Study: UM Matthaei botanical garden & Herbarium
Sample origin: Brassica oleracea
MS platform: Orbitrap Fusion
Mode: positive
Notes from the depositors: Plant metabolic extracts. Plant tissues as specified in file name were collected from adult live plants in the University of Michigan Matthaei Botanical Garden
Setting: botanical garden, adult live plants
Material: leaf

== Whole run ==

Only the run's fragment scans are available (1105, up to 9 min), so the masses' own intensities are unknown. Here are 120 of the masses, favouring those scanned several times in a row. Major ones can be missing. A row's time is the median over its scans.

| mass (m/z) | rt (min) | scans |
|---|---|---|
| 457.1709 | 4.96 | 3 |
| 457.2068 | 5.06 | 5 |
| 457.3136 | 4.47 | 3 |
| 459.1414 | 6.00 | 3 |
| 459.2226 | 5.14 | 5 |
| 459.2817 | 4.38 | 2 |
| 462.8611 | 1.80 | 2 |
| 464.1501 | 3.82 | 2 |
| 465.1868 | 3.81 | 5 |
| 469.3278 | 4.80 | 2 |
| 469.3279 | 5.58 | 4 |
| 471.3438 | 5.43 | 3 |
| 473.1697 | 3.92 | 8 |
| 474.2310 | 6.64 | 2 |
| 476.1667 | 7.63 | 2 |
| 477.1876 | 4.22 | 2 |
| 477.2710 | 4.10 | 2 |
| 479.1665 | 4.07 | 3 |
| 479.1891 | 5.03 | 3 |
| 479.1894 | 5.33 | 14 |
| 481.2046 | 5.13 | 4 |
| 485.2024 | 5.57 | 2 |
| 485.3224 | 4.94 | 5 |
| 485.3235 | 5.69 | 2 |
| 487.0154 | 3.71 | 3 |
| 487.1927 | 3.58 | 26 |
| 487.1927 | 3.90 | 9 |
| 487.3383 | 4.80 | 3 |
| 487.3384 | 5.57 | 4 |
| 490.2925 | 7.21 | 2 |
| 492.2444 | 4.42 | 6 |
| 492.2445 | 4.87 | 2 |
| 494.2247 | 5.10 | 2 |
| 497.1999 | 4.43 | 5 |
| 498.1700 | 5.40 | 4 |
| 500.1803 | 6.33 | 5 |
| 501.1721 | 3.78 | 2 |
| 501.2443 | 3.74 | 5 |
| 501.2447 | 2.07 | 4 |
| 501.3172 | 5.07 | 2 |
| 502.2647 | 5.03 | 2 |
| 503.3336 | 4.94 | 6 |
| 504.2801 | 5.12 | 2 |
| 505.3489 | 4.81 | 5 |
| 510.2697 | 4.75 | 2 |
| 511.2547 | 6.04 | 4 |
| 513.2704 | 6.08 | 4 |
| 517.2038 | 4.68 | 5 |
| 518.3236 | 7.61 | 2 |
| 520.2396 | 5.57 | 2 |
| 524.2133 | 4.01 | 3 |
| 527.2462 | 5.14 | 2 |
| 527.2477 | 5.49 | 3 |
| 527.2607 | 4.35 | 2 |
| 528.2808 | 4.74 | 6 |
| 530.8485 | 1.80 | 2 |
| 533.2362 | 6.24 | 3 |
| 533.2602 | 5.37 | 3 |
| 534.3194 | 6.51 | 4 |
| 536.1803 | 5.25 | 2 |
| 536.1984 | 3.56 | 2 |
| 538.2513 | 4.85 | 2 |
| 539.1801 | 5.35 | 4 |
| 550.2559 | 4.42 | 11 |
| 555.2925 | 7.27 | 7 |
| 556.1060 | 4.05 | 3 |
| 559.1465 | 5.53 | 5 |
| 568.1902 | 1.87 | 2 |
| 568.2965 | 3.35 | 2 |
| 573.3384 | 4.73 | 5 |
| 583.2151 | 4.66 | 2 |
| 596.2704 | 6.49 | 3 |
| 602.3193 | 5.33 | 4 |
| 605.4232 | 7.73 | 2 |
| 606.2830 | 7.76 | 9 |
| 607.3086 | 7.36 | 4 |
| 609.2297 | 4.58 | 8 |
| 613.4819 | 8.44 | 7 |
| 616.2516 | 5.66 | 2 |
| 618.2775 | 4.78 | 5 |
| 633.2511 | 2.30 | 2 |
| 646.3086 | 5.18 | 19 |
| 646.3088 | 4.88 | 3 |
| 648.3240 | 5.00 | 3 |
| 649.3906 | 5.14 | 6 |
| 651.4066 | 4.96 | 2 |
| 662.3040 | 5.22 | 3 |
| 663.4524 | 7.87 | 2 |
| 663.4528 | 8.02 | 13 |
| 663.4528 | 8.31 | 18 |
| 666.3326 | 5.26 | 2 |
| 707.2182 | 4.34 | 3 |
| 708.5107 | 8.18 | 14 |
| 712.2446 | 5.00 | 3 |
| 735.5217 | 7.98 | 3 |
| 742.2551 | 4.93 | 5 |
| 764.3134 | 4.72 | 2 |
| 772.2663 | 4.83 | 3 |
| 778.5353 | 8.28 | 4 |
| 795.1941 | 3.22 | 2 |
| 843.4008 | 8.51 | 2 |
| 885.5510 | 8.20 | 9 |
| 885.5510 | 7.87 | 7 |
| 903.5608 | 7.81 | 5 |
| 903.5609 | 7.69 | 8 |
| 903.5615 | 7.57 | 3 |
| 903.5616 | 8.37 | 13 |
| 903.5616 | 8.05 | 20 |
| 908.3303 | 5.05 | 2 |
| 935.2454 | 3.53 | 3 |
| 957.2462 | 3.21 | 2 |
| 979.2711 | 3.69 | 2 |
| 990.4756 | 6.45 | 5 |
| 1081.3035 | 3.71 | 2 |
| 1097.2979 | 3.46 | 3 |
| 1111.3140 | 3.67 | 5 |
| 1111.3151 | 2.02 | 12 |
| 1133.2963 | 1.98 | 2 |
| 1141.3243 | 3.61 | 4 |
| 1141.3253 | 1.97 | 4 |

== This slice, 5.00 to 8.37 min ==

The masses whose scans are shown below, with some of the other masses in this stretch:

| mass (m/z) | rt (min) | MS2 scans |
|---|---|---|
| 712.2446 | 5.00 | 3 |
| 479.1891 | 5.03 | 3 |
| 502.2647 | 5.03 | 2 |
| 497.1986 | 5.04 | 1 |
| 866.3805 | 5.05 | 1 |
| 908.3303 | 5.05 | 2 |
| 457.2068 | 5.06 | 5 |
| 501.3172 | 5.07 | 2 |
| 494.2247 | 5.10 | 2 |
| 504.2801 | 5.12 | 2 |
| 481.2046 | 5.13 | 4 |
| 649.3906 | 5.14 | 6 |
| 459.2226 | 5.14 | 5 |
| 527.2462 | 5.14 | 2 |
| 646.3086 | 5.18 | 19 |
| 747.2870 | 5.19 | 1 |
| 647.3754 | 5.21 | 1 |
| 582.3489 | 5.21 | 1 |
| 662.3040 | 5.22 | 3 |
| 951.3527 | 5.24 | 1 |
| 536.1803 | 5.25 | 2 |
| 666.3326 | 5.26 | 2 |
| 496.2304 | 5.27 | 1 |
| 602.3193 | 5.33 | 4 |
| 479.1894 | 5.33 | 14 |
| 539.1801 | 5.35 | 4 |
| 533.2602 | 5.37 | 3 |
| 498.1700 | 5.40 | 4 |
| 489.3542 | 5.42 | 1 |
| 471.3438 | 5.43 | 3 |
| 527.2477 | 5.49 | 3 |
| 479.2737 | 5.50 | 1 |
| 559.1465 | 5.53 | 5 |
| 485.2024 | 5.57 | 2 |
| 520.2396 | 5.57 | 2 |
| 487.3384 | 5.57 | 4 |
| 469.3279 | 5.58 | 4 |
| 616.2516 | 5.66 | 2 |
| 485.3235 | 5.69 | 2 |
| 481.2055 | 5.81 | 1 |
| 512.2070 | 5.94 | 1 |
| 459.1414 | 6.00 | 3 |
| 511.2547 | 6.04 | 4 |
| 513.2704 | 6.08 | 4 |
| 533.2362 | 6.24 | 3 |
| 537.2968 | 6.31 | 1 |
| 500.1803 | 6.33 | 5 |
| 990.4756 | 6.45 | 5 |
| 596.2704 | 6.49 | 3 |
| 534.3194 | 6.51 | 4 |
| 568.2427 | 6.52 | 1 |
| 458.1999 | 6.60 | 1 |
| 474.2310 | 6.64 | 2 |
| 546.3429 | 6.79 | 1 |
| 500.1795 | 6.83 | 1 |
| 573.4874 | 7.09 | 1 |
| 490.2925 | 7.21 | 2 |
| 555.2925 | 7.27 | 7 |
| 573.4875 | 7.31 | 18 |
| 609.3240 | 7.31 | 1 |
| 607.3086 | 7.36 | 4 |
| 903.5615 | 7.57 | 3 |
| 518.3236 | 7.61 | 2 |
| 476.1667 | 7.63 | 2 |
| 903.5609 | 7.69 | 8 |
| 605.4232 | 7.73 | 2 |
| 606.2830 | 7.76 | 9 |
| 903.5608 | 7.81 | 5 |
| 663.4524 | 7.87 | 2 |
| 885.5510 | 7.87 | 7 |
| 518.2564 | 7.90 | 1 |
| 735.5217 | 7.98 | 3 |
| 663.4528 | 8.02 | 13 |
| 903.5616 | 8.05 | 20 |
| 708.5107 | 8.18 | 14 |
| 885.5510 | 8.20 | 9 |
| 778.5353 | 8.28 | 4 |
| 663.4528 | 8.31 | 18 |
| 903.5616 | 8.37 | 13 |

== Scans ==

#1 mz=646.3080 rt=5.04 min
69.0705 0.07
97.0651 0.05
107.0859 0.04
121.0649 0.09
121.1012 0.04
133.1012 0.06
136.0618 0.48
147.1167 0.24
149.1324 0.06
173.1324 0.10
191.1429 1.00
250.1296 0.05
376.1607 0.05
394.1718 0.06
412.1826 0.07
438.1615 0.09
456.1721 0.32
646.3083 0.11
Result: Tentative composition C31H44N5O10+. Confidence 0.82.
Fragment ions: 69.0705 C5H9+; 97.0651 C6H9O+; 107.0859 C8H11+; 121.0649 C8H9O+; 121.1012 C9H13+; 133.1012 C10H13+; 136.0618 C5H6N5+; 147.1167 C11H15+; 149.1324 C11H17+; 173.1324 C13H17+; 191.1429 C13H19O+; 412.1826 C17H26N5O7+; 438.1615 C18H24N5O8+; 456.1721 C18H26N5O9+; 646.3083 precursor

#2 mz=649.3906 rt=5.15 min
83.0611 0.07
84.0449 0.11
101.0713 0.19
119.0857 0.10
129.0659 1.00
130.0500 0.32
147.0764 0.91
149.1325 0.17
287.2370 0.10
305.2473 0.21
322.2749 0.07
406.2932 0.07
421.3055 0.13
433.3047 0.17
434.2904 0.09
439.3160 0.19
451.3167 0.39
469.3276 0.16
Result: Tentative composition C36H57O10+. This scan alone may not settle the call. Much of the strong signal is not assigned to this ion.

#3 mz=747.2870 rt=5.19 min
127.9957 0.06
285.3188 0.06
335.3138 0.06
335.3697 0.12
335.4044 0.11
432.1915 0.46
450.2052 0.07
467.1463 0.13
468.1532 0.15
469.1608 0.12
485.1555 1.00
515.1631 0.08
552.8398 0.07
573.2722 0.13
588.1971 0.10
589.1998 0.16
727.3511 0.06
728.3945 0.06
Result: Tentative composition C37H47O16+. This scan alone may not settle the call. Much of the strong signal is not assigned to this ion.

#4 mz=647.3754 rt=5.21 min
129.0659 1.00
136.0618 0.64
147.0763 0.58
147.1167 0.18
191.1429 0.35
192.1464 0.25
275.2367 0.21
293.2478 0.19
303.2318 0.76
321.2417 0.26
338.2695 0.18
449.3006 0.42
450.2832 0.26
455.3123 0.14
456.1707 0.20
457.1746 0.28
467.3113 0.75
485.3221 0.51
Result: Tentative composition C36H55O10+. This scan alone may not settle the call.

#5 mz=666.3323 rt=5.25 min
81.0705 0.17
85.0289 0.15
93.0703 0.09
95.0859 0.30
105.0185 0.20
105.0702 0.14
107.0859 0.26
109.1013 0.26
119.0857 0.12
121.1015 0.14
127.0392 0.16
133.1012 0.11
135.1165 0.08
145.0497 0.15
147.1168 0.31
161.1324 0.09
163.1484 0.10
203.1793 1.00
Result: C30H52NO15+; most likely C30H48O15 as [M+NH4]+. No structure assigned. Confidence 0.99.
Fragment ions: 81.0705 C6H9+; 85.0289 C4H5O2+; 93.0703 C7H9+; 95.0859 C7H11+; 105.0185 C3H5O4+; 105.0702 C8H9+; 107.0859 C8H11+; 109.1013 C8H13+; 119.0857 C9H11+; 121.1015 C9H13+; 127.0392 C6H7O3+; 133.1012 C10H13+; 135.1165 C10H15+; 145.0497 C6H9O4+; 147.1168 C11H15+; 161.1324 C12H17+; 163.1484 C12H19+; 203.1793 C15H23+

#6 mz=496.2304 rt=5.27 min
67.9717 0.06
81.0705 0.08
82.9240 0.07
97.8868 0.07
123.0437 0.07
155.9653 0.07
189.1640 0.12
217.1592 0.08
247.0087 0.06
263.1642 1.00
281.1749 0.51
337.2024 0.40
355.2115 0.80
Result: Precursor loses C2H8NO4P to 355.2115. Small ions: 81.0705 C6H9+. Tentative formulas, best first: C26H35NNaO7+ 0.44.

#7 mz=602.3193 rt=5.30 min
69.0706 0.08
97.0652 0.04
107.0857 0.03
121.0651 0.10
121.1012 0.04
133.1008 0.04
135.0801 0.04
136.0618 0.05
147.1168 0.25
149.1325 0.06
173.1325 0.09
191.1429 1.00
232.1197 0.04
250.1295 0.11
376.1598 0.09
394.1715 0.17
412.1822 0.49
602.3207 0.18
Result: Tentative composition C29H48NO12+. This scan alone may not settle the call. Confidence 0.88.
Fragment ions: 69.0706 C5H9+; 97.0652 C6H9O+; 121.0651 C8H9O+; 147.1168 C11H15+; 149.1325 C11H17+; 173.1325 C13H17+; 191.1429 C13H19O+; 250.1295 C10H20NO6+; 376.1598 C16H26NO9+; 394.1715 C16H28NO10+; 412.1822 C16H30NO11+; 602.3207 precursor

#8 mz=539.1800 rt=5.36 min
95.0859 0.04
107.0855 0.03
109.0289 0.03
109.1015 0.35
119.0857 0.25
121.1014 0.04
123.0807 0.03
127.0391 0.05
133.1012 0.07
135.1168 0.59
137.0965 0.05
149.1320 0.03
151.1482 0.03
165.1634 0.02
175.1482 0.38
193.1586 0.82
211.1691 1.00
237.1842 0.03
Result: Tentative composition C22H35O13S+. Confidence 0.81. Likely class: Fatty Acyls.
Fragment ions: 95.0859 C7H11+; 109.1015 C8H13+; 119.0857 C9H11+; 121.1014 C9H13+; 127.0391 C6H7O3+; 133.1012 C10H13+; 135.1168 C10H15+; 137.0965 C9H13O+; 175.1482 C13H19+; 193.1586 C13H21O+; 211.1691 C13H23O2+

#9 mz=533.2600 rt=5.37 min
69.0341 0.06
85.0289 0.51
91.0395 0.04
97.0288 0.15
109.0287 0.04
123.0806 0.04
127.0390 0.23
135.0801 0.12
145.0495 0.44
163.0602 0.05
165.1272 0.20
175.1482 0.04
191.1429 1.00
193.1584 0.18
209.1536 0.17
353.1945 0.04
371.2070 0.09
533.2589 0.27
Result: Ion formula C25H41O12+; adduct and structure open. Confidence 0.98.
Fragment ions: 69.0341 C4H5O+; 85.0289 C4H5O2+; 97.0288 C5H5O2+; 127.0390 C6H7O3+; 135.0801 C9H11O+; 145.0495 C6H9O4+; 163.0602 C6H11O5+; 165.1272 C11H17O+; 175.1482 C13H19+; 191.1429 C13H19O+; 193.1584 C13H21O+; 209.1536 C13H21O2+; 371.2070 C19H31O7+; 533.2589 precursor

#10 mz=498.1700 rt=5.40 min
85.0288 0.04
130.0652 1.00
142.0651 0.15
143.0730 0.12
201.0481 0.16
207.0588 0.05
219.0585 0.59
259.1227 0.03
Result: Tentative composition C25H28N3O6S+. Confidence 0.77.
Fragment ions: 130.0652 C9H8N+; 142.0651 C10H8N+; 143.0730 C10H9N+•; 201.0481 C11H9N2S+; 207.0588 C10H11N2OS+; 219.0585 C11H11N2OS+

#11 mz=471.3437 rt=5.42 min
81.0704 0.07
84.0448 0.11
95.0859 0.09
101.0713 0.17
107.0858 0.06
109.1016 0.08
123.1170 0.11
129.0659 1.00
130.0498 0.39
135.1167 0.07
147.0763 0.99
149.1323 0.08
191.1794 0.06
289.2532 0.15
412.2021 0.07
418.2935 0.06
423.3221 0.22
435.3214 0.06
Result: C25H47N2O6+; most likely C25H46N2O6 as [M+H]+. No structure assigned. Confidence 0.90. Likely class: Carboxylic acids and derivatives.
Fragment ions: 81.0704 C6H9+; 84.0448 C4H6NO+; 95.0859 C7H11+; 101.0713 C4H9N2O+; 107.0858 C8H11+; 109.1016 C8H13+; 123.1170 C9H15+; 129.0659 C5H9N2O2+; 130.0498 C5H8NO3+; 135.1167 C10H15+; 147.0763 C5H11N2O3+; 149.1323 C11H17+; 191.1794 C14H23+; 289.2532 C20H33O+; 418.2935 C25H40NO4+; 423.3221 C24H43N2O4+; 435.3214 C25H43N2O4+

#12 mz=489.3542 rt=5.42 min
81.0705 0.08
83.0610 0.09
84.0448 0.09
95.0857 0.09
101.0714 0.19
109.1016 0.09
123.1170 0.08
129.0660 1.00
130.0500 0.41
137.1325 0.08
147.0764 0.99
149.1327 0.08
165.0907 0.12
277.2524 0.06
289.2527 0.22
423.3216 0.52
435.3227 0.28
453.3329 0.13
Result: Tentative composition C25H49N2O7+. This ion alone may not settle the call. Confidence 0.75.
Fragment ions: 81.0705 C6H9+; 83.0610 C4H7N2+; 84.0448 C4H6NO+; 95.0857 C7H11+; 101.0714 C4H9N2O+; 109.1016 C8H13+; 123.1170 C9H15+; 129.0660 C5H9N2O2+; 130.0500 C5H8NO3+; 137.1325 C10H17+; 147.0764 C5H11N2O3+; 149.1327 C11H17+; 165.0907 C10H13O2+; 277.2524 C19H33O+; 423.3216 C24H43N2O4+; 435.3227 C25H43N2O4+; 453.3329 C25H45N2O5+

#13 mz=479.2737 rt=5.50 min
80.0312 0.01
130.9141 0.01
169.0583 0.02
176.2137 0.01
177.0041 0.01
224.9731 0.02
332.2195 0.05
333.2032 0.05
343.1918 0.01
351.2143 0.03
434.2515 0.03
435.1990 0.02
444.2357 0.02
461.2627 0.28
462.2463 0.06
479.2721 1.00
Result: Precursor loses NH3 to 462.2463, H2O to 461.2627, CH3NO to 434.2515.

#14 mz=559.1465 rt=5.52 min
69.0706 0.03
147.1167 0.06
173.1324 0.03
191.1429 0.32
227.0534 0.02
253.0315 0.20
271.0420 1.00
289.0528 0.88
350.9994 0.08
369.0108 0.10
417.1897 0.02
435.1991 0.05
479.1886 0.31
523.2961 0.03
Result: Tentative composition C27H27O13+. This scan alone may not settle the call. Much of the strong signal is not assigned to this ion.

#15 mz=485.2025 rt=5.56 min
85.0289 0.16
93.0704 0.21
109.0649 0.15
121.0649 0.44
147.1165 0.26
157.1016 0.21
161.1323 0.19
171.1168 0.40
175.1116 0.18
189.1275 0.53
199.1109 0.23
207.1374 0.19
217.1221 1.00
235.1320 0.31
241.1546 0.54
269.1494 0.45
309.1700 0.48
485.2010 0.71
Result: Precursor loses C6H8O6 to 309.1700. Small ions: 171.1168 C13H15+, 161.1323 C12H17+, 157.1016 C12H13+, 147.1165 C11H15+, 121.0649 C8H9O+, 109.0649 C7H9O+, 93.0704 C7H9+, 85.0289 C4H5O2+. Tentative formulas, best first: C24H29N4O7+ 0.24.

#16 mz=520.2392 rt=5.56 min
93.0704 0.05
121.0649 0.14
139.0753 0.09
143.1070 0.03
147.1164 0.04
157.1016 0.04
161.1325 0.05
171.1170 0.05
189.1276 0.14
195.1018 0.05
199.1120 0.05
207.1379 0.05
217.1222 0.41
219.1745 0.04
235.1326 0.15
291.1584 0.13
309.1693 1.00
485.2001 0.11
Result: C23H38NO12+; most likely C23H34O12 as [M+NH4]+. No structure assigned. Confidence 0.92.
Fragment ions: 93.0704 C7H9+; 121.0649 C8H9O+; 139.0753 C8H11O2+; 147.1164 C11H15+; 161.1325 C12H17+; 171.1170 C13H15+; 189.1276 C13H17O+; 195.1018 C11H15O3+; 199.1120 C14H15O+; 207.1379 C13H19O2+; 217.1222 C14H17O2+; 219.1745 C15H23O+; 235.1326 C14H19O3+; 291.1584 C17H23O4+; 309.1693 C17H25O5+; 485.2001 C23H33O11+

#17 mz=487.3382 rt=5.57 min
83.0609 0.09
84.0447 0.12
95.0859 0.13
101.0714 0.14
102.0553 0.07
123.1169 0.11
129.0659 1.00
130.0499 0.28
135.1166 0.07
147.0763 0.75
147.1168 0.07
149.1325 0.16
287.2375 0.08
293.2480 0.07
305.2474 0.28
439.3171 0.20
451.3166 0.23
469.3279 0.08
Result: C25H47N2O7+; most likely C25H46N2O7 as [M+H]+. No structure assigned. Confidence 0.97.
Fragment ions: 83.0609 C4H7N2+; 84.0447 C4H6NO+; 95.0859 C7H11+; 101.0714 C4H9N2O+; 102.0553 C4H8NO2+; 123.1169 C9H15+; 129.0659 C5H9N2O2+; 130.0499 C5H8NO3+; 135.1166 C10H15+; 147.0763 C5H11N2O3+; 147.1168 C11H15+; 149.1325 C11H17+; 293.2480 C19H33O2+; 305.2474 C20H33O2+; 439.3171 C24H43N2O5+; 451.3166 C25H43N2O5+; 469.3279 C25H45N2O6+

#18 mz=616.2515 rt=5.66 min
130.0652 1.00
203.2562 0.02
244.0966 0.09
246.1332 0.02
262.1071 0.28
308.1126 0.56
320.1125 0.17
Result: Small ions: 130.0652 C9H8N+. Tentative formulas, best first: C33H39NNaO9+ 0.17.

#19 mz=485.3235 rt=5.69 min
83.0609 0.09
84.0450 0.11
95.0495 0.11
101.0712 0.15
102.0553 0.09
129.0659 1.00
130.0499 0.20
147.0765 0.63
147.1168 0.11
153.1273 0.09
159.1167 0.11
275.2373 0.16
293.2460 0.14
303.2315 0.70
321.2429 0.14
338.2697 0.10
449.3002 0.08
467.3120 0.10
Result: C25H45N2O7+; most likely C25H44N2O7 as [M+H]+. No structure assigned. Confidence 0.83. Likely class: Carboxylic acids and derivatives.
Fragment ions: 83.0609 C4H7N2+; 84.0450 C4H6NO+; 95.0495 C6H7O+; 101.0712 C4H9N2O+; 102.0553 C4H8NO2+; 129.0659 C5H9N2O2+; 130.0499 C5H8NO3+; 147.0765 C5H11N2O3+; 147.1168 C11H15+; 153.1273 C10H17O+; 159.1167 C12H15+; 275.2373 C19H31O+; 303.2315 C20H31O2+; 321.2429 C20H33O3+; 338.2697 C20H36NO3+; 449.3002 C25H41N2O5+; 467.3120 C25H43N2O6+

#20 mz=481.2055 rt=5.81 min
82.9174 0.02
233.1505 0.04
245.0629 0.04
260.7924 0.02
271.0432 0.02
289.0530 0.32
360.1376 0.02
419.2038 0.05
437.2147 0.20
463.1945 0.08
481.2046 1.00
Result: C22H34NaO10+; most likely C22H34O10 as [M+Na]+. No structure assigned. Confidence 0.98.
Ranked candidates for C22H34O10 [M+Na]+: CC1=CC(O)CC(C)(C)C1C=CC(C)OC1OC(COC(=O)CC(=O)O)C(O)C(O)C1O (in silico) (10%); CC1=C(C=CC(C)O)C(C)(C)CC(OC2OC(COC(=O)CC(=O)O)C(O)C(O)C2O)C1 (in silico) (4%); something else (86%)
Fragment ions: 233.1505 C13H22NaO2+; 245.0629 C8H14NaO7+; 271.0432 C9H12NaO8+; 289.0530 C9H14NaO9+; 419.2038 C21H32NaO7+; 437.2147 C21H34NaO8+; 463.1945 C22H32NaO9+; 481.2046 precursor

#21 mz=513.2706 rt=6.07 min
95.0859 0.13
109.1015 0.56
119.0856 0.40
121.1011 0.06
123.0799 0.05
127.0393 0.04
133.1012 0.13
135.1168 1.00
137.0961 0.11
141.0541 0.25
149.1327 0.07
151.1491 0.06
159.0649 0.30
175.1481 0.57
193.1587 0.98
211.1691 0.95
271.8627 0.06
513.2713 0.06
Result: Tentative composition C26H41O10+. This scan alone may not settle the call. Confidence 0.84.
Fragment ions: 95.0859 C7H11+; 109.1015 C8H13+; 119.0856 C9H11+; 121.1011 C9H13+; 123.0799 C8H11O+; 127.0393 C6H7O3+; 133.1012 C10H13+; 135.1168 C10H15+; 137.0961 C9H13O+; 141.0541 C7H9O3+; 149.1327 C11H17+; 151.1491 C11H19+; 159.0649 C7H11O4+; 175.1481 C13H19+; 193.1587 C13H21O+; 211.1691 C13H23O2+; 513.2713 precursor

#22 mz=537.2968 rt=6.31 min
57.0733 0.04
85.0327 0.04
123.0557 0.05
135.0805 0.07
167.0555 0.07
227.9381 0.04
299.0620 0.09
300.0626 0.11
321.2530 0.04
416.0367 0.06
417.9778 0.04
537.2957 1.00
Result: Tentative composition C29H43O9+. What was isolated is the M+2 isotope of that ion.

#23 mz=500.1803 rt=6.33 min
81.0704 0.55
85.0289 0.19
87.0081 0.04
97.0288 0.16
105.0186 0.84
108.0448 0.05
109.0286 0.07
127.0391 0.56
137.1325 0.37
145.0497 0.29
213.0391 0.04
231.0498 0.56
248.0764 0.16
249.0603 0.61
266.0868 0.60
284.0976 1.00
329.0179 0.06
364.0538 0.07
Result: Ion formula C19H34NO12S+; adduct and structure open. Confidence 0.96.
Fragment ions: 81.0704 C6H9+; 85.0289 C4H5O2+; 87.0081 C3H3O3+; 97.0288 C5H5O2+; 105.0186 C3H5O4+; 109.0286 C6H5O2+; 127.0391 C6H7O3+; 137.1325 C10H17+; 145.0497 C6H9O4+; 231.0498 C9H11O7+; 248.0764 C9H14NO7+; 249.0603 C9H13O8+; 266.0868 C9H16NO8+; 284.0976 C9H18NO9+; 329.0179 C9H13O11S+; 364.0538 C9H18NO12S+

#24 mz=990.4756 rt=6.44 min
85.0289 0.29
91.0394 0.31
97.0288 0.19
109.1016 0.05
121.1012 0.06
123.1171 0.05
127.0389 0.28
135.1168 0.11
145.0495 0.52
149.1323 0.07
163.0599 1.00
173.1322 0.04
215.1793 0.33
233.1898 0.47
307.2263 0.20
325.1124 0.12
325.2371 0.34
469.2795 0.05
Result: Small ions: 149.1323 C11H17+, 135.1168 C10H15+, 121.1012 C9H13+, 97.0288 C5H5O2+, 91.0394 C3H7O3+, 85.0289 C4H5O2+.

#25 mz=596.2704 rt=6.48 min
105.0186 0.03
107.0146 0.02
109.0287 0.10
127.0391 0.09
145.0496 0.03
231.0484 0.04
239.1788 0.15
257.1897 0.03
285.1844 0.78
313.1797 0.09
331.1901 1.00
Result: C29H42NO12+; most likely C29H38O12 as [M+NH4]+. No structure assigned. Confidence 0.98. Likely class: Prenol lipids.
Fragment ions: 109.0287 C6H5O2+; 127.0391 C6H7O3+; 239.1788 C18H23+; 285.1844 C19H25O2+; 313.1797 C20H25O3+; 331.1901 C20H27O4+

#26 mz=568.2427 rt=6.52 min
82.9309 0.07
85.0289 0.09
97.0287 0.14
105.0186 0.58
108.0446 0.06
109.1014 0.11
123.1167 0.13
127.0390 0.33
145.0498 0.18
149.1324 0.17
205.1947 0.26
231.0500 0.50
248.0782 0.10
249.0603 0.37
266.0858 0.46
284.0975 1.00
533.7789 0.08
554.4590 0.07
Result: Tentative composition C24H42NO12S+. Confidence 0.71.
Fragment ions: 85.0289 C4H5O2+; 97.0287 C5H5O2+; 105.0186 C3H5O4+; 109.1014 C8H13+; 123.1167 C9H15+; 127.0390 C6H7O3+; 145.0498 C6H9O4+; 149.1324 C11H17+; 205.1947 C15H25+; 231.0500 C9H11O7+; 249.0603 C9H13O8+; 266.0858 C13H16NO3S+; 284.0975 C9H18NO9+

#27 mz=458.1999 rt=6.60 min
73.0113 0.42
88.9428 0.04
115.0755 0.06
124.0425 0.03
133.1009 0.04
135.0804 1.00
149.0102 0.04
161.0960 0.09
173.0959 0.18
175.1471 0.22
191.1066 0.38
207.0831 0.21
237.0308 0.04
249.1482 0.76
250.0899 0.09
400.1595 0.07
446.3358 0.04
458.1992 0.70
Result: Tentative composition C19H33NNaO10+. This ion alone may not settle the call. Confidence 0.62.
Fragment ions: 115.0755 C6H11O2+; 135.0804 C9H11O+; 161.0960 C11H13O+; 173.0959 C12H13O+; 191.1066 C12H15O2+; 249.1482 C15H21O3+; 250.0899 C7H17NNaO7+; 458.1992 precursor

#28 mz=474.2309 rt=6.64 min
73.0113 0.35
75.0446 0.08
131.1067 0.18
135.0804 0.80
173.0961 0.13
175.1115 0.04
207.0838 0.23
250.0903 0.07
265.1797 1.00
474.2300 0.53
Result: Tentative formulas, best first: C26H36NO5S+ 0.80. Under C26H36NO5S+: fragments: 265.1797 C16H25O3+, 250.0903 C13H16NO2S+, 207.0838 C12H15OS+, 175.1115 C12H15O+, 173.0961 C12H13O+, 135.0804 C9H11O+, 131.1067 C7H15O2+, 75.0446 C3H7O2+, 73.0113 C3H5S+.

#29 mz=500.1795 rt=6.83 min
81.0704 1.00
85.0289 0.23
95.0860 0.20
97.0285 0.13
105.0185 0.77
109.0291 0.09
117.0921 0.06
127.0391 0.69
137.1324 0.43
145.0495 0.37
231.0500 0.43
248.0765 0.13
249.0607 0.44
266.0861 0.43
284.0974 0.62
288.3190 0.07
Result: Ion formula C19H34NO12S+; adduct and structure open. Confidence 0.96.
Fragment ions: 81.0704 C6H9+; 85.0289 C4H5O2+; 95.0860 C7H11+; 97.0285 C5H5O2+; 105.0185 C3H5O4+; 109.0291 C6H5O2+; 127.0391 C6H7O3+; 137.1324 C10H17+; 145.0495 C6H9O4+; 231.0500 C9H11O7+; 248.0765 C9H14NO7+; 249.0607 C9H13O8+; 284.0974 C9H18NO9+

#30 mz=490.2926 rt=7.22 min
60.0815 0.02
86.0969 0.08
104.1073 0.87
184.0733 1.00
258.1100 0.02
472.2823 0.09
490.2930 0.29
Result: lysophosphatidylcholine; LPC 16:3; C24H44NO7P; [M+H]+.
Fragment ions: 86.0969 C5H12N+; 104.1073 C5H14NO+; 184.0733 C5H15NO4P+; 472.2823 C24H43NO6P+; 490.2930 precursor

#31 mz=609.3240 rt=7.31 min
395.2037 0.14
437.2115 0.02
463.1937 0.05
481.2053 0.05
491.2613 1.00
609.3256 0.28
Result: Tentative composition C30H50NaO11+. This ion alone may not settle the call. Confidence 0.85.
Fragment ions: 395.2037 C19H32NaO7+; 463.1937 C22H32NaO9+; 481.2053 C22H34NaO10+; 491.2613 C25H40NaO8+; 609.3256 precursor

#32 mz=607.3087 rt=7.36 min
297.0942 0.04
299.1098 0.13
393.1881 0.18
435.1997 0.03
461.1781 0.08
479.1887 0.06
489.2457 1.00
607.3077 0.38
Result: Tentative composition C30H48NaO11+. Confidence 0.66.
Fragment ions: 297.0942 C12H18NaO7+; 299.1098 C12H20NaO7+; 393.1881 C19H30NaO7+; 461.1781 C22H30NaO9+; 479.1887 C22H32NaO10+; 489.2457 C25H38NaO8+; 607.3077 precursor

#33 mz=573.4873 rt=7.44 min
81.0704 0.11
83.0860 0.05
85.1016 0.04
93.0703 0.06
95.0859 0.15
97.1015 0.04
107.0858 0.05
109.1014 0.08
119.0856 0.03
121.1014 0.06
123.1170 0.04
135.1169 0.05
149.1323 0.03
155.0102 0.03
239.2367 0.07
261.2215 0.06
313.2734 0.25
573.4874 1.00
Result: Tentative composition C37H65O4+. Confidence 0.81.
Fragment ions: 81.0704 C6H9+; 83.0860 C6H11+; 85.1016 C6H13+; 93.0703 C7H9+; 95.0859 C7H11+; 97.1015 C7H13+; 107.0858 C8H11+; 109.1014 C8H13+; 119.0856 C9H11+; 121.1014 C9H13+; 123.1170 C9H15+; 135.1169 C10H15+; 149.1323 C11H17+; 239.2367 C16H31O+; 261.2215 C18H29O+; 313.2734 C19H37O3+; 573.4874 precursor

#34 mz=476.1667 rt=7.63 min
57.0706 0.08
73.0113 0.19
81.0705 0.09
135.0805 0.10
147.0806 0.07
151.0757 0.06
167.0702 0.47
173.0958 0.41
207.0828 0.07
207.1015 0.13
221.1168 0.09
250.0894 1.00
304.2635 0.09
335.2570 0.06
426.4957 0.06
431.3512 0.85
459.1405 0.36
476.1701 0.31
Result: Precursor loses NH3 to 459.1405. Small ions: 81.0705 C6H9+, 57.0706 C4H9+.

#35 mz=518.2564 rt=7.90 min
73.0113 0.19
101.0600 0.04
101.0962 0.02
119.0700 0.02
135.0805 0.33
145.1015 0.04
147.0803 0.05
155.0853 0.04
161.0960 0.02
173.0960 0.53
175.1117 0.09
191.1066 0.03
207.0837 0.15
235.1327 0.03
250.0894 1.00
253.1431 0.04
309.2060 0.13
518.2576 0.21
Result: Tentative formulas, best first: C28H40NO6S+ 0.72. Under C28H40NO6S+: peaks explained: 309.2060 C18H29O4+, 250.0894 C13H16NO2S+, 207.0837 C12H15OS+, 175.1117 C12H15O+, 173.0960 C12H13O+, 155.0853 C12H11+, 147.0803 C10H11O+, 145.1015 C11H13+, 135.0805 C9H11O+, 73.0113 C3H5S+.

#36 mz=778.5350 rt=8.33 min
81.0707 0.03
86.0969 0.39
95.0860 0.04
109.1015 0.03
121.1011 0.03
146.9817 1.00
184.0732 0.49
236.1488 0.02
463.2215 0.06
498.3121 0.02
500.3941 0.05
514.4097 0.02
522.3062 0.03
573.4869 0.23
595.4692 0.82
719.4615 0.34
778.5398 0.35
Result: C42H78NNaO8P+; most likely C42H78NO8P as [M+Na]+. No structure assigned. Confidence 0.96. Likely class: Glycerophospholipids.
Fragment ions: 86.0969 C5H12N+; 146.9817 C2H5NaO4P+; 463.2215 C23H37NaO6P+; 719.4615 C39H69NaO8P+; 778.5398 precursor

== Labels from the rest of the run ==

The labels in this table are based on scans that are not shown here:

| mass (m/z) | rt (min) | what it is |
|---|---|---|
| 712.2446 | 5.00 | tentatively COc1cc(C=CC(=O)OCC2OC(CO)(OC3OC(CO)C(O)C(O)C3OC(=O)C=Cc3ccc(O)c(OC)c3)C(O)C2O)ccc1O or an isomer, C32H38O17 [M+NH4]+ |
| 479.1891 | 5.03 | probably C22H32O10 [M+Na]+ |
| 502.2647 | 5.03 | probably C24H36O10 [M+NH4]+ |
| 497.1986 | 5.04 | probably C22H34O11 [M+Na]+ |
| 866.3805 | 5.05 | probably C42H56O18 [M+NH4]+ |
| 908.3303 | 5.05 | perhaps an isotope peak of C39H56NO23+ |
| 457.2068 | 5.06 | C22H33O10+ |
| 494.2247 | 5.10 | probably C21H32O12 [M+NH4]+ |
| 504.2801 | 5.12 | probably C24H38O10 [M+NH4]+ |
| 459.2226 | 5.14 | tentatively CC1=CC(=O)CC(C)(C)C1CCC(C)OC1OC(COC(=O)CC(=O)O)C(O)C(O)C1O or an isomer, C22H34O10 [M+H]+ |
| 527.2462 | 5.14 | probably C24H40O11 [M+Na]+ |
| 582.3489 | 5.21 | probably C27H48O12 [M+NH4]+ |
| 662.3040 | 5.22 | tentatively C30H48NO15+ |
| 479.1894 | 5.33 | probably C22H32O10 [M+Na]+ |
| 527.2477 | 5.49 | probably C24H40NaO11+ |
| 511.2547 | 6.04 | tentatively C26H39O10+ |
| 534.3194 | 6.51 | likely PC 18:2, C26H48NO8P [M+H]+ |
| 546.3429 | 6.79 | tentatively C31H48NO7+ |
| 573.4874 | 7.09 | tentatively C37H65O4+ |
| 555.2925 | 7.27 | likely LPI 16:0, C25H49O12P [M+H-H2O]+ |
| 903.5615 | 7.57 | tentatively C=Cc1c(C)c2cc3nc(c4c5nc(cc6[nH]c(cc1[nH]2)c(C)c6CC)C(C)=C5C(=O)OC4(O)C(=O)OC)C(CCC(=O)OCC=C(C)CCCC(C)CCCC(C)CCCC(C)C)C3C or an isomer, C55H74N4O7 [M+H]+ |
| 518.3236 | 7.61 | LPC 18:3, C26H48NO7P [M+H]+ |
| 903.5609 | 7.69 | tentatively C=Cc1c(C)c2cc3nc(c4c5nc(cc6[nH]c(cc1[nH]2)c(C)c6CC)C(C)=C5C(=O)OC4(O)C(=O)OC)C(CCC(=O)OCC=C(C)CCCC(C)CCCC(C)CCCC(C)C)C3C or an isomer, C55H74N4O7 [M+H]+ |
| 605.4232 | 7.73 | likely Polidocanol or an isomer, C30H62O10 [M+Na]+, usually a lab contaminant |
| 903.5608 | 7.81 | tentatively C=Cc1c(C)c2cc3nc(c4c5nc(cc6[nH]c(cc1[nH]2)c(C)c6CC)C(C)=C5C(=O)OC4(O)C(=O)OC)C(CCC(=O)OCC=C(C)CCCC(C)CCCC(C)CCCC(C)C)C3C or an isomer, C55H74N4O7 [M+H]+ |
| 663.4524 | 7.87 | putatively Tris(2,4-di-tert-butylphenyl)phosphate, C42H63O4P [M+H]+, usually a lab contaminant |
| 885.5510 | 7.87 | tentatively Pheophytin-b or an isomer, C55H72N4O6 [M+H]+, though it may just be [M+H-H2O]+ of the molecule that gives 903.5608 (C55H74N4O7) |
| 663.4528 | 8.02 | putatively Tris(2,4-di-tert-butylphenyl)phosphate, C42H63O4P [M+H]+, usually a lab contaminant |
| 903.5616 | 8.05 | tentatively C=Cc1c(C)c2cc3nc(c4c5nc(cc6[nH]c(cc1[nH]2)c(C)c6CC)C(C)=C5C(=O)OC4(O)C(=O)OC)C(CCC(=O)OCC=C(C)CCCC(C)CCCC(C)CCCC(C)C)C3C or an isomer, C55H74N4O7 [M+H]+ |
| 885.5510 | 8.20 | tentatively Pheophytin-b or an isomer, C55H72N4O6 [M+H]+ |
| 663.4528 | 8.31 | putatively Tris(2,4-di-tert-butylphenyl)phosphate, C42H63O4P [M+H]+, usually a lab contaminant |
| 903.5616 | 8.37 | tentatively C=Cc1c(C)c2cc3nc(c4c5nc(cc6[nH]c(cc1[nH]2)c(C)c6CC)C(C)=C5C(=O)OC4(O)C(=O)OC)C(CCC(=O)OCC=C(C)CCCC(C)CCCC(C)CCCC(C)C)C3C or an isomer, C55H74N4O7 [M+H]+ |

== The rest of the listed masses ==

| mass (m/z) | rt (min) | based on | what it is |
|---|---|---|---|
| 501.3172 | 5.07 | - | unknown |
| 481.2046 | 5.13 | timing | probably [M+Na]+ of the molecule that gives 459.2226 (C22H34O10) |
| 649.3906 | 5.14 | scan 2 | tentatively C36H57O10+ (the spectrum may be mixed) |
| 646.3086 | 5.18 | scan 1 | tentatively C31H44N5O10+ |
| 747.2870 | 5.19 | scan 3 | tentatively C37H47O16+ (the spectrum may be mixed) |
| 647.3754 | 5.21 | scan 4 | tentatively C36H55O10+ |
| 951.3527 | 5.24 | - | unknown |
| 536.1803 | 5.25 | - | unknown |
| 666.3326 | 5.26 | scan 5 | probably C30H48O15 [M+NH4]+ |
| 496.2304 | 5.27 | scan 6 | unknown |
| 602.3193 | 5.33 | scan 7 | tentatively C29H48NO12+ |
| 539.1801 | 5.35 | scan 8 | tentatively C22H35O13S+ |
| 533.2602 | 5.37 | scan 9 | C25H41O12+ |
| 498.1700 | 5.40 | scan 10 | tentatively C25H28N3O6S+ |
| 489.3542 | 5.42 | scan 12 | tentatively C25H49N2O7+ |
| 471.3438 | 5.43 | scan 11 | probably C25H46N2O6 [M+H]+ |
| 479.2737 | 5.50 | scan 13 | unknown |
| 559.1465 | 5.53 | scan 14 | tentatively C27H27O13+ (the spectrum may be mixed) |
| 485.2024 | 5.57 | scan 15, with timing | probably [M+H-H2O]+ of the molecule that gives 520.2396 (C23H34O12) |
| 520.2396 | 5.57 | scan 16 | probably C23H34O12 [M+NH4]+ |
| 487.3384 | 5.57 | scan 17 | probably C25H46N2O7 [M+H]+ |
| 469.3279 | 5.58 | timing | probably [M+H-H2O]+ of the molecule that gives 487.3384 (C25H46N2O7) |
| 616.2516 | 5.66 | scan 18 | unknown |
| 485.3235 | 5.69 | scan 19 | probably C25H44N2O7 [M+H]+ |
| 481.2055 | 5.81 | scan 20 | probably C22H34O10 [M+Na]+ |
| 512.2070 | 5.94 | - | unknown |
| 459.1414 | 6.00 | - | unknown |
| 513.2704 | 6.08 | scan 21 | tentatively C26H41O10+ |
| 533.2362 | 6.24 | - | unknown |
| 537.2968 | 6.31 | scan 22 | perhaps an isotope peak of C29H43O9+ |
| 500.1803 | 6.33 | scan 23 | C19H34NO12S+ |
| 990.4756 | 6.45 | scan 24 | unknown |
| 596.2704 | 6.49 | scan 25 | probably C29H38O12 [M+NH4]+ |
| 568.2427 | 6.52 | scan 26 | tentatively C24H42NO12S+ |
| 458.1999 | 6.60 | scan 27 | tentatively C19H33NNaO10+ |
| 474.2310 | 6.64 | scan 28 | unknown |
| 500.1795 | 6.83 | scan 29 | C19H34NO12S+ |
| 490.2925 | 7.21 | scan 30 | LPC 16:3, C24H44NO7P [M+H]+ |
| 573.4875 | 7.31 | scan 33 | tentatively C37H65O4+ |
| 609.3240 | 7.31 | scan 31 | tentatively C30H50NaO11+ |
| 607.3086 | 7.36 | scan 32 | tentatively C30H48NaO11+ |
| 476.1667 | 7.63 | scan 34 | unknown |
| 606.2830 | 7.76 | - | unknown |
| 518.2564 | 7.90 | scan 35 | unknown |
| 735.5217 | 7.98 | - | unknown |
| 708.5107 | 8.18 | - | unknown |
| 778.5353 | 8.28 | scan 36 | probably C42H78NO8P [M+Na]+ |

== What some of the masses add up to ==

- At 5.14 min, 2 masses probably come from one molecule, tentatively CC1=CC(=O)CC(C)(C)C1CCC(C)OC1OC(COC(=O)CC(=O)O)C(O)C(O)C1O or an isomer (C22H34O10): 459.2226 [M+H]+ and 481.2046 [M+Na]+.
- At 5.57 min, 2 masses probably come from one molecule, C23H34O12: 520.2396 [M+NH4]+ and 485.2024 [M+H-H2O]+.
- At 5.57 min, 2 masses probably come from one molecule, C25H46N2O7: 487.3384 [M+H]+ and 469.3279 [M+H-H2O]+.